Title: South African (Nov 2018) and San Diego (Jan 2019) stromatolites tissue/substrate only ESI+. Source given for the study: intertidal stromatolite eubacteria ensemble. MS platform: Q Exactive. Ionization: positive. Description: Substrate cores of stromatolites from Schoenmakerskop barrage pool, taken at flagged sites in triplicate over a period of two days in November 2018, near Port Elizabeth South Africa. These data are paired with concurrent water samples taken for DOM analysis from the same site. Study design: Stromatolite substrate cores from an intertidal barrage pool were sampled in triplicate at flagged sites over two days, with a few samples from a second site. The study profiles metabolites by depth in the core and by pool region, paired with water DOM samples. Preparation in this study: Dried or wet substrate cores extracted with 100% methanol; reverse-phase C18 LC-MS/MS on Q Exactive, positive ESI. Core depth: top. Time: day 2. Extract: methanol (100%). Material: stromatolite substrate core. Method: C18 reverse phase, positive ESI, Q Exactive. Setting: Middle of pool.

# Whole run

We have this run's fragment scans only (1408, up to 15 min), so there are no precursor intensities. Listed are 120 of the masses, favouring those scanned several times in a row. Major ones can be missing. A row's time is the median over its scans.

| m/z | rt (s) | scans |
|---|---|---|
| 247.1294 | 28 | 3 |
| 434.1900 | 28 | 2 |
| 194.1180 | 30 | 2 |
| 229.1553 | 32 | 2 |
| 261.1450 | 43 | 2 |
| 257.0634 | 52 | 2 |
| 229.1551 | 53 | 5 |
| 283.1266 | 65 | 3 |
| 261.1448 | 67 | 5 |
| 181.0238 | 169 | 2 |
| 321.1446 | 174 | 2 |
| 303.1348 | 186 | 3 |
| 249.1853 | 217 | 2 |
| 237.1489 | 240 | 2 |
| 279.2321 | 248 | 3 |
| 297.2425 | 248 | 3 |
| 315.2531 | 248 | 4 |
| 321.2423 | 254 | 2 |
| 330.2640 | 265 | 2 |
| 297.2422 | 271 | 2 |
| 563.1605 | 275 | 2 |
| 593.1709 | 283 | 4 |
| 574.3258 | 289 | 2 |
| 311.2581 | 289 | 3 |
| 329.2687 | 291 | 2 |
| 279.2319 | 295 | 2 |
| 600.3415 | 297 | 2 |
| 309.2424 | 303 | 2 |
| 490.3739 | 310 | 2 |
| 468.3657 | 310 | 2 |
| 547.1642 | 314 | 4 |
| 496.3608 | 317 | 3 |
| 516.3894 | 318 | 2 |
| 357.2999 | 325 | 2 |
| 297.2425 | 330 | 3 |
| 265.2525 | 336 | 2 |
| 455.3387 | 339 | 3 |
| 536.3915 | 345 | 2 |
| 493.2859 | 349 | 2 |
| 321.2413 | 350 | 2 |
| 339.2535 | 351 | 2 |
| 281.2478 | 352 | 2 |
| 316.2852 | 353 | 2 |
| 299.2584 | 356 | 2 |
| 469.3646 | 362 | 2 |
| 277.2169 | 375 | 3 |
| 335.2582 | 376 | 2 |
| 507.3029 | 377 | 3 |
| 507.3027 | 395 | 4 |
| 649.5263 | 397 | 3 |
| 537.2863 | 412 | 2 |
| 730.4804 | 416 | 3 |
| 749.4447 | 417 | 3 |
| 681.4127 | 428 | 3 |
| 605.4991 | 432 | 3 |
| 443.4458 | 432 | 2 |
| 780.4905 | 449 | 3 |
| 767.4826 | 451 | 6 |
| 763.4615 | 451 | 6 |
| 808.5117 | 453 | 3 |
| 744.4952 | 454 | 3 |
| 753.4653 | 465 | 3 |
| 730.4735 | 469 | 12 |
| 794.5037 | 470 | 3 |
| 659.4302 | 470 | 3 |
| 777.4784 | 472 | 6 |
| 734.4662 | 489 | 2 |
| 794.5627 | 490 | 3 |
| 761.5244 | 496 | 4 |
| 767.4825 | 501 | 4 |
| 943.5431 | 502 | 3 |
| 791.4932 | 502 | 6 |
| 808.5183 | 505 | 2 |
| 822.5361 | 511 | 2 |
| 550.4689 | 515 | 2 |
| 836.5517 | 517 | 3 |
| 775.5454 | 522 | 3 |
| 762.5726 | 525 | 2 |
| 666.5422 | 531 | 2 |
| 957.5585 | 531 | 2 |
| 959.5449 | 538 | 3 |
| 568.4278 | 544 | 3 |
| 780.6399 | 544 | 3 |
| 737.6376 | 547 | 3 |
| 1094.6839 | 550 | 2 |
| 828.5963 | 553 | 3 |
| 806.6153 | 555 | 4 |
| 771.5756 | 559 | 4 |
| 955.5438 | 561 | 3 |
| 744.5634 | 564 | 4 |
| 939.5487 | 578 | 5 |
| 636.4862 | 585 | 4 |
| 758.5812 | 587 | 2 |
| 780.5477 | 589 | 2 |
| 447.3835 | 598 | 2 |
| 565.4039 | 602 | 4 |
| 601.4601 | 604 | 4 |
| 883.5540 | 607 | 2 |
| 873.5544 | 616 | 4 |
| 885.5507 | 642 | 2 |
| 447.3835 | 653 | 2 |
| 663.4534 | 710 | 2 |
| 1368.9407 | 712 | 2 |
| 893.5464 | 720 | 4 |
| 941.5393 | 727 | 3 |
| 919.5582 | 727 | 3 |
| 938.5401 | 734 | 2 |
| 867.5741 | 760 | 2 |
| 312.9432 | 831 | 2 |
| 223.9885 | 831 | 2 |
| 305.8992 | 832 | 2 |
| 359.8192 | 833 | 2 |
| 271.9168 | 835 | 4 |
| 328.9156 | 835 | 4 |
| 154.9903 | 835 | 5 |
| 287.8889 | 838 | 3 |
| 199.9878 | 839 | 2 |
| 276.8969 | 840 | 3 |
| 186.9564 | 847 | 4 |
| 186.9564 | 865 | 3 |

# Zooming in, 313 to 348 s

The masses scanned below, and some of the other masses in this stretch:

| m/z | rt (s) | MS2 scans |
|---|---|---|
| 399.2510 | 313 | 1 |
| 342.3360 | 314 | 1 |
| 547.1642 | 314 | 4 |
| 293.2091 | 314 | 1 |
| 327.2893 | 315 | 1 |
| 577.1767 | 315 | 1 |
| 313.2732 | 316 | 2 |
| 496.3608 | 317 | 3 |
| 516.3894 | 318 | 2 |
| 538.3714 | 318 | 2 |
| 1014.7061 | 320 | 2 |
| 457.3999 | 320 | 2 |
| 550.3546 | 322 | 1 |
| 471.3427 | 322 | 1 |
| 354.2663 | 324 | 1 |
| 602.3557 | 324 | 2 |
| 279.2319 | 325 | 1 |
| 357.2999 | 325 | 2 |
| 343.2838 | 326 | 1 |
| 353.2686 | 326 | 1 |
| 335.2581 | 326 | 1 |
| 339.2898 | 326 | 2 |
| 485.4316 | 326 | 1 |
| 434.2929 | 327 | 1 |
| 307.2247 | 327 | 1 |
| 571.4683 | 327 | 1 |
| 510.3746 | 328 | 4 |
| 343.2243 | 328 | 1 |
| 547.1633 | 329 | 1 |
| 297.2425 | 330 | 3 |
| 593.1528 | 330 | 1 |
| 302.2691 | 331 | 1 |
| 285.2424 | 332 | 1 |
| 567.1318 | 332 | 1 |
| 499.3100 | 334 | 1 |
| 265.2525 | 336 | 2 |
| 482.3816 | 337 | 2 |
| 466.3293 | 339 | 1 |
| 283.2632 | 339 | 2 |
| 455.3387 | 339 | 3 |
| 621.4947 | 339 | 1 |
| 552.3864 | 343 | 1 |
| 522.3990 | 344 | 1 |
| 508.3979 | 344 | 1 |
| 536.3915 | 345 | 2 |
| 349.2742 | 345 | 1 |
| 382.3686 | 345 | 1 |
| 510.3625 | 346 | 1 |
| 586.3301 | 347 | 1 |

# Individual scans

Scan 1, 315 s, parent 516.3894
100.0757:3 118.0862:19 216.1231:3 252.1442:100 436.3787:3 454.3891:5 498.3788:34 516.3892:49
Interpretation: [M+H]+ of C28H53NO7; a weak lead is LDGCC 18:1, CCCCCCCCC=CCCCCCCCC(=O)OCC(O)COC(OCC[N+](C)(C)C)C(=O)[O-] or something close to it. Estimated probability 0.70.
Annotated peaks: 118.0862 C5H12NO2+ | 252.1442 C10H22NO6+ | 454.3891 C27H52NO4+ | 498.3788 C28H52NO6+ | 516.3892 precursor
Structure candidates for C28H53NO7 [M+H]+, most likely first: LDGCC 18:1, CCCCCCCCC=CCCCCCCCC(=O)OCC(O)COC(OCC[N+](C)(C)C)C(=O)[O-]: 28% | none of these: 72%

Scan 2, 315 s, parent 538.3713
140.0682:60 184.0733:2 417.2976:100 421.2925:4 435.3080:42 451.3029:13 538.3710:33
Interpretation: Appears at about the same time as scan 1, and together they fit one molecule, C28H53NO7, as [M+H]+ there and [M+Na]+ here. The ion is then C28H53NNaO7+.
Annotated peaks: 140.0682 C5H11NNaO2+ | 417.2976 C24H42NaO4+ | 421.2925 C23H42NaO5+ | 435.3080 C24H44NaO5+ | 451.3029 C24H44NaO6+ | 538.3710 precursor

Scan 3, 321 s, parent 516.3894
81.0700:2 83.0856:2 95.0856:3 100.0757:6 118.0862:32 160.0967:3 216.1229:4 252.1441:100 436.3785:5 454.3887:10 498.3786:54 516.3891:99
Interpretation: [M+H]+ of C28H53NO7; a weak lead is LDGCC 18:1, CCCCCCCCC=CCCCCCCCC(=O)OCC(O)COC(OCC[N+](C)(C)C)C(=O)[O-] or something close to it. Estimated probability 0.70.
Annotated peaks: 100.0757 C5H10NO+ | 118.0862 C5H12NO2+ | 216.1229 C10H18NO4+ | 252.1441 C10H22NO6+ | 436.3785 C27H50NO3+ | 454.3887 C27H52NO4+ | 498.3786 C28H52NO6+ | 516.3891 precursor
Structure candidates for C28H53NO7 [M+H]+, most likely first: LDGCC 18:1, CCCCCCCCC=CCCCCCCCC(=O)OCC(O)COC(OCC[N+](C)(C)C)C(=O)[O-]: 28% | none of these: 72%

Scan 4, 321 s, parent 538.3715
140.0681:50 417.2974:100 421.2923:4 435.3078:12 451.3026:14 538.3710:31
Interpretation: Comes out with scan 1, and the two masses fit one molecule, C28H53NO7, as [M+H]+ there and [M+Na]+ here. The ion is then C28H53NNaO7+.
Annotated peaks: 140.0681 C5H11NNaO2+ | 417.2974 C24H42NaO4+ | 435.3078 C24H44NaO5+ | 451.3026 C24H44NaO6+ | 538.3710 precursor

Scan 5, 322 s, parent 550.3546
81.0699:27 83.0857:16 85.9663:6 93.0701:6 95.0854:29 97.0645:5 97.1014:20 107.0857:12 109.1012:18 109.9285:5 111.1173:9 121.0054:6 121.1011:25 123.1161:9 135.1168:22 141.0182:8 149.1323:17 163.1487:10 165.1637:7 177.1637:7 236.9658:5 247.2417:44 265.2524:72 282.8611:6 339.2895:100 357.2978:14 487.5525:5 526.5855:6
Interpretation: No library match. Formula candidates: C34H48NO5+, score 0.24. Small ions: 165.1637 C12H21+, 163.1487 C12H19+, 149.1323 C11H17+, 135.1168 C10H15+, 121.1011 C9H13+, 111.1173 C8H15+, 109.1012 C8H13+, 107.0857 C8H11+, 97.1014 C7H13+, 95.0854 C7H11+, 93.0701 C7H9+, 83.0857 C6H11+, 81.0699 C6H9+.

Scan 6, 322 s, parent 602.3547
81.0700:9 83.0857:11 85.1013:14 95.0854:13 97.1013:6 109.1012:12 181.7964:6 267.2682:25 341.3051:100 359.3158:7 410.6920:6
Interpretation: Tentatively the lipid SQMG 18:0 (C27H52O11S, [M+NH4]+). Estimated probability 0.60.
Annotated peaks: 81.0700 C6H9+ | 83.0857 C6H11+ | 85.1013 C6H13+ | 95.0854 C7H11+ | 97.1013 C7H13+ | 109.1012 C8H13+ | 267.2682 C18H35O+ | 341.3051 C21H41O3+ | 359.3158 C21H43O4+

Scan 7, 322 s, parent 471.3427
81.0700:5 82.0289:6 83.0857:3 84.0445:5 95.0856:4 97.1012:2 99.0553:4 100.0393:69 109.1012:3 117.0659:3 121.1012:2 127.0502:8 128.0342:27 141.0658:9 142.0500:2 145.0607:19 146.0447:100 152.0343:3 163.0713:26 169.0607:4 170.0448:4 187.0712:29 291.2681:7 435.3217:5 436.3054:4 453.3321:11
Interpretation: Ion C25H47N2O6+, likely [M+H]+ of C25H46N2O6; structure open. Estimated probability 0.88. Class: Carboxylic acids and derivatives.
Annotated peaks: 81.0700 C6H9+ | 82.0289 C4H4NO+ | 84.0445 C4H6NO+ | 95.0856 C7H11+ | 100.0393 C4H6NO2+ | 127.0502 C5H7N2O2+ | 128.0342 C5H6NO3+ | 141.0658 C6H9N2O2+ | 145.0607 C5H9N2O3+ | 146.0447 C5H8NO4+ | 163.0713 C5H11N2O4+ | 169.0607 C7H9N2O3+ | 187.0712 C7H11N2O4+ | 291.2681 C20H35O+ | 435.3217 C25H43N2O4+ | 436.3054 C25H42NO5+ | 453.3321 C25H45N2O5+

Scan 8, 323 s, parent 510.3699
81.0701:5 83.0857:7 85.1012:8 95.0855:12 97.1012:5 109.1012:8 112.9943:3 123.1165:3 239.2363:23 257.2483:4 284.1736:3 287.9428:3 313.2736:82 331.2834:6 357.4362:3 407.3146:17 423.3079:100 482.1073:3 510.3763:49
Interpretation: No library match. No confident formula. Small ions: 109.1012 C8H13+, 95.0855 C7H11+, 85.1012 C6H13+, 83.0857 C6H11+.

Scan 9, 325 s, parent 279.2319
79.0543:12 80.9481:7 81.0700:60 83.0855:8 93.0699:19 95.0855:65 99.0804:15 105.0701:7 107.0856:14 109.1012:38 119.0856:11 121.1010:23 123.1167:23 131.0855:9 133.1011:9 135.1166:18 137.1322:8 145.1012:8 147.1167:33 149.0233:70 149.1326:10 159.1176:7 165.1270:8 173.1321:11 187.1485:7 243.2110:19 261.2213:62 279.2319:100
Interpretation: Composition C18H31O2+; not identified further. Estimated probability 1.00. Class: Fatty Acyls.
Annotated peaks: 79.0543 C6H7+ | 81.0700 C6H9+ | 83.0855 C6H11+ | 93.0699 C7H9+ | 95.0855 C7H11+ | 99.0804 C6H11O+ | 105.0701 C8H9+ | 107.0856 C8H11+ | 109.1012 C8H13+ | 119.0856 C9H11+ | 121.1010 C9H13+ | 123.1167 C9H15+ | 131.0855 C10H11+ | 133.1011 C10H13+ | 135.1166 C10H15+ | 137.1322 C10H17+ | 145.1012 C11H13+ | 147.1167 C11H15+ | 149.1326 C11H17+ | 165.1270 C11H17O+ | 243.2110 C18H27+ | 261.2213 C18H29O+ | 279.2319 precursor

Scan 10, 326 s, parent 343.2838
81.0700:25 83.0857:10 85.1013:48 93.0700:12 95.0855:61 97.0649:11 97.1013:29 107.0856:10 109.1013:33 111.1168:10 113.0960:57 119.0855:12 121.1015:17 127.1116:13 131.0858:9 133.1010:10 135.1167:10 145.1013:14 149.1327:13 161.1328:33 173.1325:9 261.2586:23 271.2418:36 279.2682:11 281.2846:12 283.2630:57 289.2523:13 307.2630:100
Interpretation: Ion C20H39O4+, likely [M+H]+ of C20H38O4; structure open. Estimated probability 0.93.
Annotated peaks: 81.0700 C6H9+ | 83.0857 C6H11+ | 85.1013 C6H13+ | 93.0700 C7H9+ | 95.0855 C7H11+ | 97.0649 C6H9O+ | 97.1013 C7H13+ | 107.0856 C8H11+ | 109.1013 C8H13+ | 111.1168 C8H15+ | 113.0960 C7H13O+ | 119.0855 C9H11+ | 121.1015 C9H13+ | 127.1116 C8H15O+ | 131.0858 C10H11+ | 133.1010 C10H13+ | 135.1167 C10H15+ | 145.1013 C11H13+ | 149.1327 C11H17+ | 161.1328 C12H17+ | 173.1325 C13H17+ | 261.2586 C19H33+ | 271.2418 C20H31+ | 279.2682 C19H35O+ | 281.2846 C19H37O+ | 283.2630 C18H35O2+ | 289.2523 C20H33O+ | 307.2630 C20H35O2+

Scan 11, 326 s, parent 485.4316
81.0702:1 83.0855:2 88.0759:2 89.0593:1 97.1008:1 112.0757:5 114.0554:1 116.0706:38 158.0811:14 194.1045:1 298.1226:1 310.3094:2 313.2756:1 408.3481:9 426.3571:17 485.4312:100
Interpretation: Level 4: C28H57N2O4+.
Annotated peaks: 83.0855 C6H11+ | 88.0759 C4H10NO+ | 112.0757 C6H10NO+ | 116.0706 C5H10NO2+ | 158.0811 C7H12NO3+ | 310.3094 C20H40NO+ | 408.3481 C25H46NO3+ | 426.3571 C25H48NO4+ | 485.4312 precursor

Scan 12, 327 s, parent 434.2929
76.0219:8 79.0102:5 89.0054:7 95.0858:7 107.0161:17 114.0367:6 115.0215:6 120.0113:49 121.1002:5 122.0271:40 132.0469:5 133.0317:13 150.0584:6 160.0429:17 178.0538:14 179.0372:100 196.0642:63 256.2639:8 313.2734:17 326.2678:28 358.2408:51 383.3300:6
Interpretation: Ion C22H44NO5S+, likely [M+H]+ of C22H43NO5S; structure open. Estimated probability 0.98.
Annotated peaks: 76.0219 C2H6NS+ | 89.0054 C3H5OS+ | 95.0858 C7H11+ | 107.0161 C3H7O2S+ | 114.0367 C5H8NS+ | 115.0215 C5H7OS+ | 120.0113 C3H6NO2S+ | 122.0271 C3H8NO2S+ | 132.0469 C5H10NOS+ | 133.0317 C5H9O2S+ | 150.0584 C5H12NO2S+ | 160.0429 C6H10NO2S+ | 178.0538 C6H12NO3S+ | 179.0372 C6H11O4S+ | 196.0642 C6H14NO4S+ | 256.2639 C16H34NO+ | 313.2734 C19H37O3+ | 326.2678 C19H36NO3+ | 358.2408 C19H36NO3S+
Structure candidates for C22H43NO5S [M+H]+, most likely first: CCCCCCCCCCCCCCCC(=O)NC(CSCC(O)CO)C(=O)O: 50% | CCCCCCCCCCCCCCCC(=O)NC(CSC(CO)CO)C(=O)O: 9% | none of these: 41%

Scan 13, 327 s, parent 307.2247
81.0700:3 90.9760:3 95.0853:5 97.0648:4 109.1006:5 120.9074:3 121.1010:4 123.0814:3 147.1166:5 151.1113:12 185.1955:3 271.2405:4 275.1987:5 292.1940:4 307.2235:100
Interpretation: Composition C17H32NaO3+; not identified further. Another ion of the same compound would help confirm this. Estimated probability 0.94.
Annotated peaks: 81.0700 C6H9+ | 95.0853 C7H11+ | 97.0648 C6H9O+ | 109.1006 C8H13+ | 121.1010 C9H13+ | 123.0814 C8H11O+ | 147.1166 C11H15+ | 151.1113 C10H15O+ | 275.1987 C16H28NaO2+ | 307.2235 precursor

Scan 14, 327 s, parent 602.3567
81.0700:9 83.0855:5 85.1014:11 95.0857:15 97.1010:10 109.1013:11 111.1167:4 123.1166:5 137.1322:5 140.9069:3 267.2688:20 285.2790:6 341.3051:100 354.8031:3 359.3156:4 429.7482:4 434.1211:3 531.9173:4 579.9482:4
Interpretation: Tentatively the lipid SQMG 18:0 (C27H52O11S, [M+NH4]+). Estimated probability 0.60.
Annotated peaks: 81.0700 C6H9+ | 83.0855 C6H11+ | 85.1014 C6H13+ | 95.0857 C7H11+ | 97.1010 C7H13+ | 109.1013 C8H13+ | 111.1167 C8H15+ | 123.1166 C9H15+ | 137.1322 C10H17+ | 267.2688 C18H35O+ | 285.2790 C18H37O2+ | 341.3051 C21H41O3+ | 359.3156 C21H43O4+

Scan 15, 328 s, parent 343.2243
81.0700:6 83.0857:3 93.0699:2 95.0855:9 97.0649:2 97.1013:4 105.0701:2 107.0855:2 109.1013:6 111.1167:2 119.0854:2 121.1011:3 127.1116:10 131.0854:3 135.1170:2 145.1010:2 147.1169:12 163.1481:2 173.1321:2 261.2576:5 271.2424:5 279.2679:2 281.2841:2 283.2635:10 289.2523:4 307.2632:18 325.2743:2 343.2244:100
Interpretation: Ion C20H32NaO3+, likely [M+Na]+ of C20H32O3; structure open. Another ion of the same compound would help confirm this. Estimated probability 0.70.
Annotated peaks: 81.0700 C6H9+ | 83.0857 C6H11+ | 93.0699 C7H9+ | 95.0855 C7H11+ | 97.0649 C6H9O+ | 97.1013 C7H13+ | 105.0701 C8H9+ | 107.0855 C8H11+ | 109.1013 C8H13+ | 111.1167 C8H15+ | 119.0854 C9H11+ | 121.1011 C9H13+ | 127.1116 C8H15O+ | 131.0854 C10H11+ | 135.1170 C10H15+ | 145.1010 C11H13+ | 147.1169 C11H15+ | 163.1481 C12H19+ | 173.1321 C13H17+ | 343.2244 precursor

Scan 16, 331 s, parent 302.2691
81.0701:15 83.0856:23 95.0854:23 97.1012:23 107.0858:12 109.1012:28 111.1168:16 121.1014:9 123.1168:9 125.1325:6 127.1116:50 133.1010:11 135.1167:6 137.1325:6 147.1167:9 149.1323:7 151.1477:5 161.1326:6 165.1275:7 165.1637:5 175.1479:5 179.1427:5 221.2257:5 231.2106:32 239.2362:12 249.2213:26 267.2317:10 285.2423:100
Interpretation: Composition C17H36NO3+; not identified further. Estimated probability 0.99.
Annotated peaks: 81.0701 C6H9+ | 83.0856 C6H11+ | 95.0854 C7H11+ | 97.1012 C7H13+ | 107.0858 C8H11+ | 109.1012 C8H13+ | 111.1168 C8H15+ | 121.1014 C9H13+ | 123.1168 C9H15+ | 125.1325 C9H17+ | 127.1116 C8H15O+ | 133.1010 C10H13+ | 135.1167 C10H15+ | 137.1325 C10H17+ | 147.1167 C11H15+ | 149.1323 C11H17+ | 151.1477 C11H19+ | 161.1326 C12H17+ | 165.1275 C11H17O+ | 165.1637 C12H21+ | 221.2257 C16H29+ | 231.2106 C17H27+ | 239.2362 C16H31O+ | 249.2213 C17H29O+ | 267.2317 C17H31O2+ | 285.2423 C17H33O3+

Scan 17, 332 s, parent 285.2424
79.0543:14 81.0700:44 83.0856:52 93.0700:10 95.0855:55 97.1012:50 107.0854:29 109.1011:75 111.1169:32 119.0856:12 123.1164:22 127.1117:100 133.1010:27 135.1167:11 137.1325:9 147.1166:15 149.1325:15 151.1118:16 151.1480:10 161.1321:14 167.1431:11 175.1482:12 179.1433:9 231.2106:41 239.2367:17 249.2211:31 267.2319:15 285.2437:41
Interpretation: Level 3: related to the [M+H]+ ion of 16-hydroxypalmitic acid, O=C(O)CCCCCCCCCCCCCCCO, with +C (+12.0000 Da). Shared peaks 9, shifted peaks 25. So [M+H]+ of C17H32O3. The scaffold is a hypothesis.
Annotated peaks: 79.0543 C6H7+ | 81.0700 C6H9+ | 83.0856 C6H11+ | 93.0700 C7H9+ | 95.0855 C7H11+ | 97.1012 C7H13+ | 107.0854 C8H11+ | 109.1011 C8H13+ | 111.1169 C8H15+ | 119.0856 C9H11+ | 123.1164 C9H15+ | 133.1010 C10H13+ | 135.1167 C10H15+ | 137.1325 C10H17+ | 147.1166 C11H15+ | 149.1325 C11H17+ | 151.1118 C10H15O+ | 167.1431 C11H19O+ | 231.2106 C17H27+ | 249.2211 C17H29O+ | 267.2319 C17H31O2+ | 285.2437 precursor

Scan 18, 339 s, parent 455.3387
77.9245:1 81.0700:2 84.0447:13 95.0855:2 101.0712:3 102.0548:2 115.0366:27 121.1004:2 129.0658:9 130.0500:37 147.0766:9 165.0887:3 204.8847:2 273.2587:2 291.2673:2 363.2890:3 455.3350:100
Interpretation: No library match. No confident formula. Small ions: 147.0766 C5H11N2O3+, 130.0500 C5H8NO3+, 129.0658 C5H9N2O2+, 101.0712 C4H9N2O+, 95.0855 C7H11+, 84.0447 C4H6NO+.

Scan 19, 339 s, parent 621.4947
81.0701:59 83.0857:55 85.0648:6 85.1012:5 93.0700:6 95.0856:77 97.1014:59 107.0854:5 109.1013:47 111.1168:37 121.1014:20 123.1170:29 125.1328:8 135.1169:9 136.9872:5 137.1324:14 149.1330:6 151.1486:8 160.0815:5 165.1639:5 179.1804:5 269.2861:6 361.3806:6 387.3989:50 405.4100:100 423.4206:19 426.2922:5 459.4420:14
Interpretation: Composition C34H69O9+; not identified further. Estimated probability 0.99.
Annotated peaks: 81.0701 C6H9+ | 83.0857 C6H11+ | 85.0648 C5H9O+ | 85.1012 C6H13+ | 93.0700 C7H9+ | 95.0856 C7H11+ | 97.1014 C7H13+ | 107.0854 C8H11+ | 109.1013 C8H13+ | 111.1168 C8H15+ | 121.1014 C9H13+ | 123.1170 C9H15+ | 125.1328 C9H17+ | 135.1169 C10H15+ | 137.1324 C10H17+ | 149.1330 C11H17+ | 151.1486 C11H19+ | 165.1639 C12H21+ | 179.1804 C13H23+ | 423.4206 C28H55O2+ | 459.4420 C28H59O4+

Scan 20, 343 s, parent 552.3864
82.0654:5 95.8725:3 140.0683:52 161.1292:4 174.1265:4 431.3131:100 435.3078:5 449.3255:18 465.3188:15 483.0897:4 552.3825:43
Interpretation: Tentative composition C29H55NNaO7+. Estimated probability 0.50.
Annotated peaks: 82.0654 C5H8N+ | 140.0683 C5H11NNaO2+ | 431.3131 C25H44NaO4+ | 435.3078 C24H44NaO5+ | 465.3188 C25H46NaO6+ | 552.3825 precursor

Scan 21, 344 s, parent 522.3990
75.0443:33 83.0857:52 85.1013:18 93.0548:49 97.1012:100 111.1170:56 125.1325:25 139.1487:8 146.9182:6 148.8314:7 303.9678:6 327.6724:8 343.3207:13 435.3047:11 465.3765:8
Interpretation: Tentatively the lipid MGMG O-18:1 (C27H52O8, [M+NH4]+). Estimated probability 0.73.
Annotated peaks: 75.0443 C3H7O2+ | 83.0857 C6H11+ | 85.1013 C6H13+ | 93.0548 C3H9O3+ | 97.1012 C7H13+ | 111.1170 C8H15+ | 125.1325 C9H17+ | 139.1487 C10H19+ | 343.3207 C21H43O3+ | 465.3765 C25H53O7+

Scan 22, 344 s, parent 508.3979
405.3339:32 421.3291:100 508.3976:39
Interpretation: Tentative composition C28H55NNaO5+. Estimated probability 0.52.
Annotated peaks: 405.3339 C24H46NaO3+ | 421.3291 C24H46NaO4+ | 508.3976 precursor

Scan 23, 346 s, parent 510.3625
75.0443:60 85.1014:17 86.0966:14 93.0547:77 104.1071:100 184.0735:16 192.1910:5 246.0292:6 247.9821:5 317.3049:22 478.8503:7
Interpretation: Tentative composition C25H52NO9+. Estimated probability 0.65.
Annotated peaks: 75.0443 C3H7O2+ | 85.1014 C6H13+ | 93.0547 C3H9O3+ | 317.3049 C19H41O3+

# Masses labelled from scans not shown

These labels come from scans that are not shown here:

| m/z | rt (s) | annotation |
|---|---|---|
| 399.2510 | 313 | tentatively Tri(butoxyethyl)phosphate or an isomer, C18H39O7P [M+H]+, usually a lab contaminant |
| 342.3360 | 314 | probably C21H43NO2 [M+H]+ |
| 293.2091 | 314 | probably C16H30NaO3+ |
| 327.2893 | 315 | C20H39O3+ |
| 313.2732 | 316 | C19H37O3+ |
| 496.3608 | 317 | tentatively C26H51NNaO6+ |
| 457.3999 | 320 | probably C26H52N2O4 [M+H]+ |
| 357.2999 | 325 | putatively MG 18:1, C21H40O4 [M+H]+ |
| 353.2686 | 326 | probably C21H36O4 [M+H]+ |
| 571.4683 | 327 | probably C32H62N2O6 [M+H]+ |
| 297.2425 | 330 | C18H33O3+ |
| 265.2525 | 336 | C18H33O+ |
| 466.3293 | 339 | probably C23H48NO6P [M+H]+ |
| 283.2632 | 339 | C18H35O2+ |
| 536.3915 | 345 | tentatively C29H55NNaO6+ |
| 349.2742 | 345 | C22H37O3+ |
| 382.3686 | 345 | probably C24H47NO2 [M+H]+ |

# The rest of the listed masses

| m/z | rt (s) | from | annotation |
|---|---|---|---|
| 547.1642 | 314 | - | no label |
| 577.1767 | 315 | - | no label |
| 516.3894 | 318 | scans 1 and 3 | tentatively LDGCC 18:1 or an isomer, C28H53NO7 [M+H]+ |
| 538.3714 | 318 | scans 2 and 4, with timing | probably [M+Na]+ of the molecule that gives 516.3894 (tentatively LDGCC 18:1 or an isomer) |
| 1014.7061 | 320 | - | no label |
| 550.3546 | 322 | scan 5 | no label |
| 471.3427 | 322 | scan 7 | probably C25H46N2O6 [M+H]+ |
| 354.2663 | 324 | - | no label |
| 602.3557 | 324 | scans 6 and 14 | tentatively SQMG 18:0, C27H52O11S [M+NH4]+ |
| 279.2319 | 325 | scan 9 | C18H31O2+ |
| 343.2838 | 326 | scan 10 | probably C20H38O4 [M+H]+ |
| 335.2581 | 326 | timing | probably [M+H-H2O]+ of the molecule that gives 353.2686 (C21H36O4) |
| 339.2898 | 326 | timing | probably [M+H-H2O]+ of the molecule that gives 357.2999 (putatively MG 18:1) |
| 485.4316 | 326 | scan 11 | C28H57N2O4+ |
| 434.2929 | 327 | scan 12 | probably C22H43NO5S [M+H]+ |
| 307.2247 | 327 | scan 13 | probably C17H32NaO3+ |
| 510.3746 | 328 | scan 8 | no label |
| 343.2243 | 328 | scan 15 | probably C20H32O3 [M+Na]+ |
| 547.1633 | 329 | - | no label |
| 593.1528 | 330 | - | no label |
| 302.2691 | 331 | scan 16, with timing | probably [M+NH4]+ of the molecule that gives 285.2424 (C17H32O3) |
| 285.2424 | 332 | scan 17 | probably C17H32O3 [M+H]+ |
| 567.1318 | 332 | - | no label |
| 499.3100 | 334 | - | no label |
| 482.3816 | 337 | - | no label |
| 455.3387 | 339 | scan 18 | no label |
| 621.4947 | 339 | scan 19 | C34H69O9+ |
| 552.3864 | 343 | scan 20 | tentatively C29H55NNaO7+ |
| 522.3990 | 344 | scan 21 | tentatively MGMG O-18:1, C27H52O8 [M+NH4]+ |
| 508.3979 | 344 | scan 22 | tentatively C28H55NNaO5+ |
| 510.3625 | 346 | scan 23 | tentatively C25H52NO9+ |
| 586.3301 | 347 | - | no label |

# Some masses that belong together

- At 318 s, 2 masses probably come from one molecule, tentatively LDGCC 18:1 or an isomer (C28H53NO7): 516.3894 [M+H]+ and 538.3714 [M+Na]+.
- At 325 s, 2 masses probably come from one molecule, putatively MG 18:1 (C21H40O4): 357.2999 [M+H]+ and 339.2898 [M+H-H2O]+.
- At 326 s, 2 masses probably come from one molecule, C21H36O4: 353.2686 [M+H]+ and 335.2581 [M+H-H2O]+.
- At 332 s, 2 masses probably come from one molecule, C17H32O3: 285.2424 [M+H]+ and 302.2691 [M+NH4]+.